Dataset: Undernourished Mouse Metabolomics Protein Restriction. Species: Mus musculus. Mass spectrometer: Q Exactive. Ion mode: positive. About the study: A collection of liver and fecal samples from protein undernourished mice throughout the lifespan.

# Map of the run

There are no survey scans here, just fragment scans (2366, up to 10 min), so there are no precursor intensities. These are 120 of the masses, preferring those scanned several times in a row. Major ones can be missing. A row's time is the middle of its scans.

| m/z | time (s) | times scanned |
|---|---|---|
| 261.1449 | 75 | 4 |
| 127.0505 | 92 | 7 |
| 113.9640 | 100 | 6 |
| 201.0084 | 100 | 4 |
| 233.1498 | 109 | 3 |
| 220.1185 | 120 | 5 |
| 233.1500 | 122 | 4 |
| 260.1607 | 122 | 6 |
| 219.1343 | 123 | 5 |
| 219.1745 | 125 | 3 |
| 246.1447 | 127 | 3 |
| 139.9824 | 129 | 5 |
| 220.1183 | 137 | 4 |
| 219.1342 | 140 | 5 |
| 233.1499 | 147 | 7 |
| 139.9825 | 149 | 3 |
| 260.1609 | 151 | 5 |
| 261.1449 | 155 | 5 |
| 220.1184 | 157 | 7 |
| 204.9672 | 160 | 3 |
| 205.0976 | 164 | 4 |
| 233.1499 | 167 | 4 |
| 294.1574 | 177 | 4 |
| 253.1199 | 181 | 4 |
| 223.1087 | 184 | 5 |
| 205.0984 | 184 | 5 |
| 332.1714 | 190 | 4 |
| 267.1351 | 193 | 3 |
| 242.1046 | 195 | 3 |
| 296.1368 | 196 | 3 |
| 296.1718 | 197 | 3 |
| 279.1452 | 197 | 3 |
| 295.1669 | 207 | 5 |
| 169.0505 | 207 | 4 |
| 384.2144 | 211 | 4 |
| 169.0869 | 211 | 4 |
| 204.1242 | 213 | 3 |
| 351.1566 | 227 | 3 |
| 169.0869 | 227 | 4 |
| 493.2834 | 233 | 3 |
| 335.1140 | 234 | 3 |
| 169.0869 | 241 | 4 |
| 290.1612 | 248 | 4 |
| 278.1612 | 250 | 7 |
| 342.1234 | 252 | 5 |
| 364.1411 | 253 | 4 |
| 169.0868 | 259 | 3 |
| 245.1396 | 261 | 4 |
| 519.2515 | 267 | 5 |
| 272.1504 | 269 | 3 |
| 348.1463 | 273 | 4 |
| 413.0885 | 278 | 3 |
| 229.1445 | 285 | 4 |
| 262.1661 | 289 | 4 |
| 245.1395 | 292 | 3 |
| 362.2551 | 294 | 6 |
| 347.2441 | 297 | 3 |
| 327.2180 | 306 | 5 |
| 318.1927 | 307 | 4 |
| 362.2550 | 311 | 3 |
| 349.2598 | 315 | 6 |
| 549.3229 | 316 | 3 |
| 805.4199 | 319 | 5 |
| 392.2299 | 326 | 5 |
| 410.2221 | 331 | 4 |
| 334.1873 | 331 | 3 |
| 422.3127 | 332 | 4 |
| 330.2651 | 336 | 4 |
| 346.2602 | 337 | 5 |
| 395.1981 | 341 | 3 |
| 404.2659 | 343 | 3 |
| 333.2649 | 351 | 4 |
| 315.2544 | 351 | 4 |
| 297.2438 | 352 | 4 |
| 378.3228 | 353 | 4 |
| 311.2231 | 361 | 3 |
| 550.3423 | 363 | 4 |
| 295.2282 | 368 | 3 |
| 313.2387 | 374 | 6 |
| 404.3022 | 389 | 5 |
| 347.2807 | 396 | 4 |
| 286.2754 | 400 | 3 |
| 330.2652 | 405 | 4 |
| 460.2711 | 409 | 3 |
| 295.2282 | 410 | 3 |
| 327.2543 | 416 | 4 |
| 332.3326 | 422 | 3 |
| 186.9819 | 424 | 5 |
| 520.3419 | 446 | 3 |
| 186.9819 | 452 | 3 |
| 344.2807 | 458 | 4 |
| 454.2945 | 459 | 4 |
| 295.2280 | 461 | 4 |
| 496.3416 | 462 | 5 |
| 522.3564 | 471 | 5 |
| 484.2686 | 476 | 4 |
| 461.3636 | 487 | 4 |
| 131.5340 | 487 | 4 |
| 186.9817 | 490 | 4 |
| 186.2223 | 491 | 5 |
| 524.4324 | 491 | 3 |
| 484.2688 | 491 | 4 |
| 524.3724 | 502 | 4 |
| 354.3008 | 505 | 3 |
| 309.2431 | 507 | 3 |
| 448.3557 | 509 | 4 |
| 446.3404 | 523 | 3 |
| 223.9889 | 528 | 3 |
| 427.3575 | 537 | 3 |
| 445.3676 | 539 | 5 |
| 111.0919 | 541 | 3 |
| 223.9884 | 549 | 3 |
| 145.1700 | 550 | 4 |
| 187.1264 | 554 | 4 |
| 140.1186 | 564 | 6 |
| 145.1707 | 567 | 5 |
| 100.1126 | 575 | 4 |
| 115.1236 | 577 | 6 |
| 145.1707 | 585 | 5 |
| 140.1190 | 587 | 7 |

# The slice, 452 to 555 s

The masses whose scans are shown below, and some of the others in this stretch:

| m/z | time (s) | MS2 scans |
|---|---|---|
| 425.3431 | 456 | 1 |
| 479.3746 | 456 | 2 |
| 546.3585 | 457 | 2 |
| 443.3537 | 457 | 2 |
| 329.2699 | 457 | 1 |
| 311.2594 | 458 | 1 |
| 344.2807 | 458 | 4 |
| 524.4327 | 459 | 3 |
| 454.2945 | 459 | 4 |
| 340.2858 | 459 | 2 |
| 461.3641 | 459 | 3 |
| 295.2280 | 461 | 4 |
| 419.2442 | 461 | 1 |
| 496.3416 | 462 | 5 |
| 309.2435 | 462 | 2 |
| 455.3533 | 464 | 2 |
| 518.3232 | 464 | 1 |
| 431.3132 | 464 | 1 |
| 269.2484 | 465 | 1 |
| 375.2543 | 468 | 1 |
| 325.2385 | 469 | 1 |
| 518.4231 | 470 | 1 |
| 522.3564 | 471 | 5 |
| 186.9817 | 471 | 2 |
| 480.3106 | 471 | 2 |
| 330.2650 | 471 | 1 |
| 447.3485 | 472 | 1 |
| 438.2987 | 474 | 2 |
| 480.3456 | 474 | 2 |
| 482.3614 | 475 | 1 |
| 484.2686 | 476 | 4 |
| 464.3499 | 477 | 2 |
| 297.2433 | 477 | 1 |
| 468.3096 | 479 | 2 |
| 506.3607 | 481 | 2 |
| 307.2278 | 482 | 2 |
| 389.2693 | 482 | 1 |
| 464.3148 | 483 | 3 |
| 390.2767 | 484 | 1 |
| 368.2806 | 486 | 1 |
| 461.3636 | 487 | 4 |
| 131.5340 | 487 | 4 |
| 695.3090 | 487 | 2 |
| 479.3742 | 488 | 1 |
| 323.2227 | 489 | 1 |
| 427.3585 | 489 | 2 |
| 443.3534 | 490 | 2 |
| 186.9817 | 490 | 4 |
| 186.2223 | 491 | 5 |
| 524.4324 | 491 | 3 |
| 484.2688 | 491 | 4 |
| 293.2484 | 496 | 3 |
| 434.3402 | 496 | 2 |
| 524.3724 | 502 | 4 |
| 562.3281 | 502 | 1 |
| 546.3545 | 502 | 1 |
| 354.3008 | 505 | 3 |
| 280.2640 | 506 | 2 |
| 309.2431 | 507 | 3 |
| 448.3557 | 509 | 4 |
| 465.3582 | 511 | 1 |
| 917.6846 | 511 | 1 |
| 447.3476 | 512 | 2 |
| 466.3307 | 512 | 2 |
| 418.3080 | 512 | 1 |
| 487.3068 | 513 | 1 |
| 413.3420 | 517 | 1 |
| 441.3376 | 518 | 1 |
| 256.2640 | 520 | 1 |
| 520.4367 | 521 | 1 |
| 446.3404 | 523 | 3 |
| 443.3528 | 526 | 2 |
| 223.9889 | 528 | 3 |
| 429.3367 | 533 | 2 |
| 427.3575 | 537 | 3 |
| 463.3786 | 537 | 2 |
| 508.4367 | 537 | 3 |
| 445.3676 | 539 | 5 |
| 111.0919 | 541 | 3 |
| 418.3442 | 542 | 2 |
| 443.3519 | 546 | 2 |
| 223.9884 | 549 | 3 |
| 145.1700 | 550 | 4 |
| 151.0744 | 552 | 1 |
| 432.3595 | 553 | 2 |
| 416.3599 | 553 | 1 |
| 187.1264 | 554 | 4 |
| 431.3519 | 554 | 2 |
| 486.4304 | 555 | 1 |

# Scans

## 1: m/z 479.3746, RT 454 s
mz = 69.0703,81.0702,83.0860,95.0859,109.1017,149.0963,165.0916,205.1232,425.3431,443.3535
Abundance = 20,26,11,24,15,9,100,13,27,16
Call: Mass differences fit 2 H2O to 443.3535, 3 H2O to 425.3431. Tentatively Cc1c(C)c2c(c(C)c1O)CCC(C)(CCCC(C)CCCC(C)(O)CCC(O)C(C)(C)O)O2 or a related isomer (C29H50O5, [M+H]+). Likely class: Prenol lipids.
Ranked candidates for C29H50O5 [M+H]+: Cc1c(C)c2c(c(C)c1O)CCC(C)(CCCC(C)CCCC(C)(O)CCC(O)C(C)(C)O)O2 (0.12) | CCC(O)C(O)CCC(C)(O)CCCC(C)CCCC1(C)CCc2c(C)c(O)c(C)c(C)c2O1 (0.06) | Cc1c(C)c2c(c(C)c1O)CCC(C)(CCCC(CO)CCCC(CO)CCCC(C)CO)O2 (0.04) | something else (0.78)

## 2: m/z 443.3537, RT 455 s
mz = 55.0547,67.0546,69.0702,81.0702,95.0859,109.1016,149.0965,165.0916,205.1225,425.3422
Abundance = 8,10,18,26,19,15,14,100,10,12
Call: Comes out with scan 1, and together they fit one molecule, C29H50O5, as [M+H]+ there and [M+H-2H2O]+ here. So this ion is probably C29H47O3+.

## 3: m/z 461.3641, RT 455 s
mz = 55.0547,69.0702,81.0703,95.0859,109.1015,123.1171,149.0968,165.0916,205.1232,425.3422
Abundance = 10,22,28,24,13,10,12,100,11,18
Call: Comes out with scan 1, and together they fit one molecule, C29H50O5, as [M+H]+ there and [M+H-H2O]+ here. The ion is then C29H49O4+.

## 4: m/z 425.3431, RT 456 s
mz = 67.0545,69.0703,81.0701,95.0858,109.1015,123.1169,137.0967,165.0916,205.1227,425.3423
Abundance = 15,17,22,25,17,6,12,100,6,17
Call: C29H45O2+; most likely C29H44O2 as [M+H]+. No structure assigned. Likely class: Prenol lipids.
Ranked candidates for C29H44O2 [M+H]+: alpha-Tocotrienol, CC(C)=CCCC(C)=CCCC(C)=CCCC1(C)CCc2c(C)c(O)c(C)c(C)c2O1 (0.52) | C=CC(=C(C)CCC=C(C)CCCC(C)C)C1(C)CCc2c(C)c(O)c(C)c(C)c2O1 (0.03) | something else (0.45)

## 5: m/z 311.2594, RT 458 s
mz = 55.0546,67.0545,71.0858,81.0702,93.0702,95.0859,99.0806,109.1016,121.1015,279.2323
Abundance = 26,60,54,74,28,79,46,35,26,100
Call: The ion is C19H35O3+. Likely class: Fatty Acyls.

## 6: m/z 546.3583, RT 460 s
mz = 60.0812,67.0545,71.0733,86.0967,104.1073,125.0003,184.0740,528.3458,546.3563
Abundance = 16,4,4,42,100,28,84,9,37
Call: Lipid: LPC 20:3 (C28H52NO7P, [M+H]+).

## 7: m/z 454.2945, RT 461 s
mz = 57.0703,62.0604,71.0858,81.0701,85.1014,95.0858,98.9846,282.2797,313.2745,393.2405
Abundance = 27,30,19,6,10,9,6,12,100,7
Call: Level 3: LPE 16:0 | C21H44NO7P | [M+H]+.

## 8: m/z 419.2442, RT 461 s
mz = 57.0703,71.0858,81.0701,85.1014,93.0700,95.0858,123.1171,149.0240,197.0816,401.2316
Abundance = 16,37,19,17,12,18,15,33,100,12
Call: Best ion formula, uncertain: C24H35O6+.

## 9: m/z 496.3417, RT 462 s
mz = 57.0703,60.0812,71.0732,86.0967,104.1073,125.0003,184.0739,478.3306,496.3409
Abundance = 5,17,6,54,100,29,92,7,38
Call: Level 3: LPC 16:0 | C24H50NO7P | [M+H]+. Branching and the place of the chain on the backbone are not determined.

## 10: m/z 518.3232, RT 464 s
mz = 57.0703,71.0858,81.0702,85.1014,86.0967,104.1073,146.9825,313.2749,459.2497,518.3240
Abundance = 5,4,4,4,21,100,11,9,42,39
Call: Elutes with scan 9, and the two masses fit one molecule, C24H50NO7P, as [M+H]+ there and [M+Na]+ here. Lipid LPC 16:0 (C24H50NO7P, [M+Na]+), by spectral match. Compound class: lysophosphatidylcholine.

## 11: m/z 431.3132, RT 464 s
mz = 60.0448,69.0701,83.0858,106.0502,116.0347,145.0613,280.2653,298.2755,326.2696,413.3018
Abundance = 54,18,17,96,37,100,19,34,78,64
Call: C22H43N2O6+; most likely C22H42N2O6 as [M+H]+. No structure assigned. Likely class: Carboxylic acids and derivatives.

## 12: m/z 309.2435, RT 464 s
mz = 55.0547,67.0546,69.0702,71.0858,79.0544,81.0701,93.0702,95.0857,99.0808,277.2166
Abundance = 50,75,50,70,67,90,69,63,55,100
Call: The ion is C19H33O3+. Likely class: Fatty Acyls.

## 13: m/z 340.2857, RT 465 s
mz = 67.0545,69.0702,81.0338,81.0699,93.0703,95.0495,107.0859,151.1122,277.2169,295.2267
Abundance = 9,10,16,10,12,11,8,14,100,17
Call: C20H38NO3+; most likely C20H34O3 as [M+NH4]+. No structure assigned.

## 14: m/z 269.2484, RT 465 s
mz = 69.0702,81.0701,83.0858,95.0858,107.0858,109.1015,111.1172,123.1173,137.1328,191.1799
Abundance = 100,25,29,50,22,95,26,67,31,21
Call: C17H33O2+; most likely C17H32O2 as [M+H]+. No structure assigned.
Ranked candidates for C17H32O2 [M+H]+: CC(O)CC1C(C)(O)CCC2C(C)(C)CCCC21C (0.16) | something else (0.84)

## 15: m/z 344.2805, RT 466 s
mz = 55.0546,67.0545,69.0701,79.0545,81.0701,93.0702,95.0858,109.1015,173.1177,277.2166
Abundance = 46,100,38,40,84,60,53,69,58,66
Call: C19H38NO4+; most likely C19H34O4 as [M+NH4]+. No structure assigned. Likely class: Fatty Acyls.

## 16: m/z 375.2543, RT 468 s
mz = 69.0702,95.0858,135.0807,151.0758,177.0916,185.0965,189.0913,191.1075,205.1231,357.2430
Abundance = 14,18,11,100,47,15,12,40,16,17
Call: The ion is C23H35O4+.

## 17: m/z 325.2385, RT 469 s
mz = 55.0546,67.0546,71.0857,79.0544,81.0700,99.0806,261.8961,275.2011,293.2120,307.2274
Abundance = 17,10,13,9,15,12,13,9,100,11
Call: The ion is C19H33O4+.

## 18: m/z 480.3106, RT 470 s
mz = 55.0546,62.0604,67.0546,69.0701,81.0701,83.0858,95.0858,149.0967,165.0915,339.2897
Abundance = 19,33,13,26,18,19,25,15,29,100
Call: lysophosphatidylethanolamine; LPE 18:1; C23H46NO7P; [M+H]+.

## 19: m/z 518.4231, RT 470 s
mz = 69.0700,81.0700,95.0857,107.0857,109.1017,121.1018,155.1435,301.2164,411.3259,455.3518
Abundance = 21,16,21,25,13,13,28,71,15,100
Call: The ion is C32H56NO4+.

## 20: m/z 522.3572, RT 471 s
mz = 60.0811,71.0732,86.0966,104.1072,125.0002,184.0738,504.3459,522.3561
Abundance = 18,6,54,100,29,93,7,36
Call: Fragments are those of a lysophosphatidylcholine. Mass fits LPC 18:1, C26H52NO7P, as [M+H]+. Double-bond position and branching are not determined.

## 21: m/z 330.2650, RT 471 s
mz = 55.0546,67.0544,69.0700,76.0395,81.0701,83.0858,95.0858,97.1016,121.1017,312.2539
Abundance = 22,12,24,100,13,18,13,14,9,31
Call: 3-hydroxyhexadecanoyl glycine, C18H35NO4, [M+H]+, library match (level 2). SMILES CCCCCCCCCCCCCC(O)CC(=O)NCC(=O)O The spectrum does not place double bonds or branches. (Organic acids and derivatives / Carboxylic acids and derivatives)

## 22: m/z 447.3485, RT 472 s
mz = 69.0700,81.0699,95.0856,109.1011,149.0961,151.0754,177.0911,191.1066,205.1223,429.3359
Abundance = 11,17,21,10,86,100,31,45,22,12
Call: The ion is C28H47O4+. Likely class: Prenol lipids.

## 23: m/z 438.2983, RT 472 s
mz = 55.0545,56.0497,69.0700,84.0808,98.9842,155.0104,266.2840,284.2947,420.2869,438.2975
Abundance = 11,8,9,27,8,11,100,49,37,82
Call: Level 3: C21H44NO6P | [M+H]+ | LPE O-16:1 or isomer. The chain is known only by its carbons and double bonds. Compound class: ether lysophosphatidylethanolamine.

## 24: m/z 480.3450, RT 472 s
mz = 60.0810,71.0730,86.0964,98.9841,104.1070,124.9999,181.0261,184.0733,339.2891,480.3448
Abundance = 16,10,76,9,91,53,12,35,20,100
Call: The ion is C24H51NO6P+. Likely class: Glycerophospholipids.

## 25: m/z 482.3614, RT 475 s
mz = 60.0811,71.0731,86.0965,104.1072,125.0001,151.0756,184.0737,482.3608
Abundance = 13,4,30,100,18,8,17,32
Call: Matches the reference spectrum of LPC O-16:0: C24H52NO6P, ion [M+H]+. Class: ether lysophosphatidylcholine.

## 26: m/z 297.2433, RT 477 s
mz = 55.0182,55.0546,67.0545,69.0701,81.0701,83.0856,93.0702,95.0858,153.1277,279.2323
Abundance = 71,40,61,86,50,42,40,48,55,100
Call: The ion is C18H33O3+.

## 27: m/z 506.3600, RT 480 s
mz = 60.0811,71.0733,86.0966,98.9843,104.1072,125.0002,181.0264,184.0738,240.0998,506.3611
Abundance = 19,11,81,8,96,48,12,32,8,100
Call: C26H53NO6P+; most likely C26H52NO6P as [M+H]+. No structure assigned. Likely class: Glycerophospholipids.

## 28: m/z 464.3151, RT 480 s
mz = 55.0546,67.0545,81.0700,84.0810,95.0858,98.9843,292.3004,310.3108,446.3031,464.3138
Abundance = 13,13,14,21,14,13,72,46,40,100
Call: C23H47NO6P+; most likely C23H46NO6P as [M+H]+. No structure assigned. Likely class: Glycerophospholipids.
Ranked candidates for C23H46NO6P [M+H]+: CCCCCC=CCC=CCCCCCCCCNCCOP(=O)(O)OCC(O)CO (in silico) (0.13) | something else (0.87)

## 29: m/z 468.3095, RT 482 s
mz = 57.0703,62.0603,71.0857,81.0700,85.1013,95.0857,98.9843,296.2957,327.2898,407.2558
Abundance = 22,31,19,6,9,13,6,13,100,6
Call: LPE 17:0, C22H46NO7P, [M+H]+; lysophosphatidylethanolamine by its class-specific fragments.

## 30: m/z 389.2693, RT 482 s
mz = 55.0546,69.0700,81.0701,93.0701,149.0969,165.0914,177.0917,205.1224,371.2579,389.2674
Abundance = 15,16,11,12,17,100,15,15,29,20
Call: The ion is C24H37O4+. Likely class: Prenol lipids.

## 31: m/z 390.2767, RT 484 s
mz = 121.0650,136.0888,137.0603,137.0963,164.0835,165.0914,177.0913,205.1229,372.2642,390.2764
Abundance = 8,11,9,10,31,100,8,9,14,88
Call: Formula only (level 4): C22H35N3O3, [M+H]+.

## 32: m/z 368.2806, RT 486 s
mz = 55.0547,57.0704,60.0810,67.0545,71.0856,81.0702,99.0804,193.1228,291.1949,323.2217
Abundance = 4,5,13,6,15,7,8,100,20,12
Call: Best ion formula, uncertain: C21H38NO4+.

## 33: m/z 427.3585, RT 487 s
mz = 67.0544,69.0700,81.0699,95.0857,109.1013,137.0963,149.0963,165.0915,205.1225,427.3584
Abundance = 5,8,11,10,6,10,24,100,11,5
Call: The ion is C29H47O2+. Likely class: Prenol lipids.

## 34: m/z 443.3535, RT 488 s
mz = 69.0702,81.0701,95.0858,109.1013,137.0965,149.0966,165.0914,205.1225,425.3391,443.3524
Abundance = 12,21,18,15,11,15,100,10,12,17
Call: The ion is C29H47O3+. Likely class: Prenol lipids.

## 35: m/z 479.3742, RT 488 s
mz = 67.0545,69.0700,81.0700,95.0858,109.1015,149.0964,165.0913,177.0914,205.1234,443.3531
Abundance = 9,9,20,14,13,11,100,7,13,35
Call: Mass differences fit 2 H2O to 443.3531. Tentatively Cc1c(C)c2c(c(C)c1O)CCC(C)(CCCC(C)CCCC(C)(O)CCC(O)C(C)(C)O)O2 or a related isomer (C29H50O5, [M+H]+). Likely class: Prenol lipids.
Ranked candidates for C29H50O5 [M+H]+: Cc1c(C)c2c(c(C)c1O)CCC(C)(CCCC(C)CCCC(C)(O)CCC(O)C(C)(C)O)O2 (0.12) | CCC(O)C(O)CCC(C)(O)CCCC(C)CCCC1(C)CCc2c(C)c(O)c(C)c(C)c2O1 (0.06) | Cc1c(C)c2c(c(C)c1O)CCC(C)(CCCC(CO)CCCC(CO)CCCC(C)CO)O2 (0.04) | something else (0.78)

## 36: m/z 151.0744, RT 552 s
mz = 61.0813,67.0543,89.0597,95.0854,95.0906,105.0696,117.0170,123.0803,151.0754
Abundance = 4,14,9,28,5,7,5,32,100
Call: Mass differences fit CO to 123.0803, CH2O2 to 105.0696. C9H11O2+; most likely C9H10O2 as [M+H]+. No structure assigned.

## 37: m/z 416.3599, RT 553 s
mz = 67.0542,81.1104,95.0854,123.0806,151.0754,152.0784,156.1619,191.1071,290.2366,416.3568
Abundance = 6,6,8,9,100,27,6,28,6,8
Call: Small ions: 95.0854 C7H11+, 67.0542 C5H7+. No formula scored well. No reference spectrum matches.

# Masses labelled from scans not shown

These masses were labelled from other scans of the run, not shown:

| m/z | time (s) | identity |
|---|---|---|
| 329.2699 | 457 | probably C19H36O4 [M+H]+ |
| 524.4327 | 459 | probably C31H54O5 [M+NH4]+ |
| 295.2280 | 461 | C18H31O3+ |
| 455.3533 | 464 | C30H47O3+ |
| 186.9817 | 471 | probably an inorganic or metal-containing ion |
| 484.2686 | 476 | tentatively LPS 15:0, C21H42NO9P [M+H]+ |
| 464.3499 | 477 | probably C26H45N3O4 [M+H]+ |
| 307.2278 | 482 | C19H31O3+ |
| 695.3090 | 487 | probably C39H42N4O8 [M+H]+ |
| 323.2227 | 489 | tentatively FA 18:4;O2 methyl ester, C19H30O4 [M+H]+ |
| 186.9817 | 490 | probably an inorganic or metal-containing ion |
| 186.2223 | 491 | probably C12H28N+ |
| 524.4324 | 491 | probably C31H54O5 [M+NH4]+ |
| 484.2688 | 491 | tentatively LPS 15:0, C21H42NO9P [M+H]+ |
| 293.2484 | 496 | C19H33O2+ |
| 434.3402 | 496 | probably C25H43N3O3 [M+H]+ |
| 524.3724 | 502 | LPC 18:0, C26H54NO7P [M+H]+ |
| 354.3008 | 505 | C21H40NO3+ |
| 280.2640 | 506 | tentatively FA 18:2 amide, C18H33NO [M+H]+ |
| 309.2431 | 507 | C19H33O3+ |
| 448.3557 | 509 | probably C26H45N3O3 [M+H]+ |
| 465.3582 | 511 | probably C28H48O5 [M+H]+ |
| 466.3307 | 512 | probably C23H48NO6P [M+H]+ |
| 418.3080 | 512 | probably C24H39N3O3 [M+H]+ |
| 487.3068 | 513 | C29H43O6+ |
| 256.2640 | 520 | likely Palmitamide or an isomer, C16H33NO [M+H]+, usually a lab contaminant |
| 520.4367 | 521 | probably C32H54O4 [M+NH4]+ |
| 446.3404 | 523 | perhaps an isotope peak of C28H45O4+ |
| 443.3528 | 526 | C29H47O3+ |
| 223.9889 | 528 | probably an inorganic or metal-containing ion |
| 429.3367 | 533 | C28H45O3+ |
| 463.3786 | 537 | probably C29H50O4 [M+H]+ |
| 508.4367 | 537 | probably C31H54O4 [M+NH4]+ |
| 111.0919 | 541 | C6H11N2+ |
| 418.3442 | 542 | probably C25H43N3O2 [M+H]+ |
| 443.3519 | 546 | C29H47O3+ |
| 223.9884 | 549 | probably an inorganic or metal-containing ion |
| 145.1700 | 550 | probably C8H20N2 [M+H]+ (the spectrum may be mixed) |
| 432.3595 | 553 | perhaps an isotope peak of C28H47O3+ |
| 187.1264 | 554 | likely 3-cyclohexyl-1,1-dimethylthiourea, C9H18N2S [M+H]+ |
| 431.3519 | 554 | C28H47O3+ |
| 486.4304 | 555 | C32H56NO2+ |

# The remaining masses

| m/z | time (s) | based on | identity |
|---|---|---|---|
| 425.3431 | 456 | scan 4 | probably C29H44O2 [M+H]+ |
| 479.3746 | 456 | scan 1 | tentatively Cc1c(C)c2c(c(C)c1O)CCC(C)(CCCC(C)CCCC(C)(O)CCC(O)C(C)(C)O)O2 or an isomer, C29H50O5 [M+H]+ |
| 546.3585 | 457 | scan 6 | LPC 20:3, C28H52NO7P [M+H]+ |
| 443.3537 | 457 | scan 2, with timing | probably [M+H-2H2O]+ of the molecule that gives 479.3746 (C29H50O5) |
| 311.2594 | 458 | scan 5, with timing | probably [M+H-H2O]+ of the molecule that gives 329.2699 (C19H36O4) |
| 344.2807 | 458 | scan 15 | probably C19H34O4 [M+NH4]+ |
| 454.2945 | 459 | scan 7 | LPE 16:0, C21H44NO7P [M+H]+ |
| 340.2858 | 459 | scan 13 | probably C20H34O3 [M+NH4]+ |
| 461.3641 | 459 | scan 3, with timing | probably [M+H-H2O]+ of the molecule that gives 479.3746 (C29H50O5) |
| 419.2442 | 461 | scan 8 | tentatively C24H35O6+ |
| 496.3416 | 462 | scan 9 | LPC 16:0, C24H50NO7P [M+H]+ |
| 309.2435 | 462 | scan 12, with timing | probably [M+H-H2O]+ of the molecule that gives 344.2807 (C19H34O4) |
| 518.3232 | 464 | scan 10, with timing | probably [M+Na]+ of the molecule that gives 496.3416 (LPC 16:0) |
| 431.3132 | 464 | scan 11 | probably C22H42N2O6 [M+H]+ |
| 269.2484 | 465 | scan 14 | probably C17H32O2 [M+H]+ |
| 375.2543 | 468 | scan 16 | C23H35O4+ |
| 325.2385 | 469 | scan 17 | C19H33O4+ |
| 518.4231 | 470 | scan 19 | C32H56NO4+ |
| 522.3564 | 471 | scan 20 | LPC 18:1, C26H52NO7P [M+H]+ |
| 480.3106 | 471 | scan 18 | LPE 18:1, C23H46NO7P [M+H]+ |
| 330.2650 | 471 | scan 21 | putatively 3-hydroxyhexadecanoyl glycine or an isomer, C18H35NO4 [M+H]+ |
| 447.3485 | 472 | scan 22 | C28H47O4+ |
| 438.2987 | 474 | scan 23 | tentatively LPE O-16:1 or an isomer, C21H44NO6P [M+H]+ |
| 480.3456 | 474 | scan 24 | C24H51NO6P+ |
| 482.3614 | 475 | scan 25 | putatively LPC O-16:0, C24H52NO6P [M+H]+ |
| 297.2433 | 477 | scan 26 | C18H33O3+ |
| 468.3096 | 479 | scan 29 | LPE 17:0, C22H46NO7P [M+H]+ |
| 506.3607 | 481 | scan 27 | probably C26H52NO6P [M+H]+ |
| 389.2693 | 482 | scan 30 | C24H37O4+ |
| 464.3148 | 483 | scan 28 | probably C23H46NO6P [M+H]+ |
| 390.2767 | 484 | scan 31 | probably C22H35N3O3 [M+H]+ |
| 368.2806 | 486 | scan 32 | tentatively C21H38NO4+ |
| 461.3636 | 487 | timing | probably [M+H-H2O]+ of the molecule that gives 479.3742 (C29H50O5) |
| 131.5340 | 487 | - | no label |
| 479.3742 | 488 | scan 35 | tentatively Cc1c(C)c2c(c(C)c1O)CCC(C)(CCCC(C)CCCC(C)(O)CCC(O)C(C)(C)O)O2 or an isomer, C29H50O5 [M+H]+ |
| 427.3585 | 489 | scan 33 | C29H47O2+ |
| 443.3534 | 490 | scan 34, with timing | probably [M+H-2H2O]+ of the molecule that gives 479.3742 (C29H50O5) |
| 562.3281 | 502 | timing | probably [M+K]+ of the molecule that gives 524.3724 (LPC 18:0) |
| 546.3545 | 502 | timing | probably [M+Na]+ of the molecule that gives 524.3724 (LPC 18:0) |
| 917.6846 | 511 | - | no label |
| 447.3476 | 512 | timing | probably [M+H-H2O]+ of the molecule that gives 465.3582 (C28H48O5) |
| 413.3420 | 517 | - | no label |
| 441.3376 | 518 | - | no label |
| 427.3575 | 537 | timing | probably [M+H-2H2O]+ of the molecule that gives 463.3786 (C29H50O4) |
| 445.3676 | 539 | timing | probably [M+H-H2O]+ of the molecule that gives 463.3786 (C29H50O4) |
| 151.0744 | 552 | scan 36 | probably C9H10O2 [M+H]+ |
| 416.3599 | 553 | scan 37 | no label |

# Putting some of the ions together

- At 456 s, 3 masses probably come from one molecule, tentatively Cc1c(C)c2c(c(C)c1O)CCC(C)(CCCC(C)CCCC(C)(O)CCC(O)C(C)(C)O)O2 or an isomer (C29H50O5): 479.3746 [M+H]+, 461.3641 [M+H-H2O]+ and 443.3537 [M+H-2H2O]+.
- At 457 s, 2 masses probably come from one molecule, C19H36O4: 329.2699 [M+H]+ and 311.2594 [M+H-H2O]+.
- At 458 s, 2 masses probably come from one molecule, C19H34O4: 344.2807 [M+NH4]+ and 309.2435 [M+H-H2O]+.
- At 462 s, 2 masses probably come from one molecule, LPC 16:0 (C24H50NO7P): 496.3416 [M+H]+ and 518.3232 [M+Na]+.
- At 488 s, 3 masses probably come from one molecule, tentatively Cc1c(C)c2c(c(C)c1O)CCC(C)(CCCC(C)CCCC(C)(O)CCC(O)C(C)(C)O)O2 or an isomer (C29H50O5): 479.3742 [M+H]+, 461.3636 [M+H-H2O]+ and 443.3534 [M+H-2H2O]+.
- At 502 s, 3 masses probably come from one molecule, LPC 18:0 (C26H54NO7P): 524.3724 [M+H]+, 546.3545 [M+Na]+ and 562.3281 [M+K]+.
- At 511 s, 2 masses probably come from one molecule, C28H48O5: 465.3582 [M+H]+ and 447.3476 [M+H-H2O]+.
- At 537 s, 3 masses probably come from one molecule, C29H50O4: 463.3786 [M+H]+, 445.3676 [M+H-H2O]+ and 427.3575 [M+H-2H2O]+.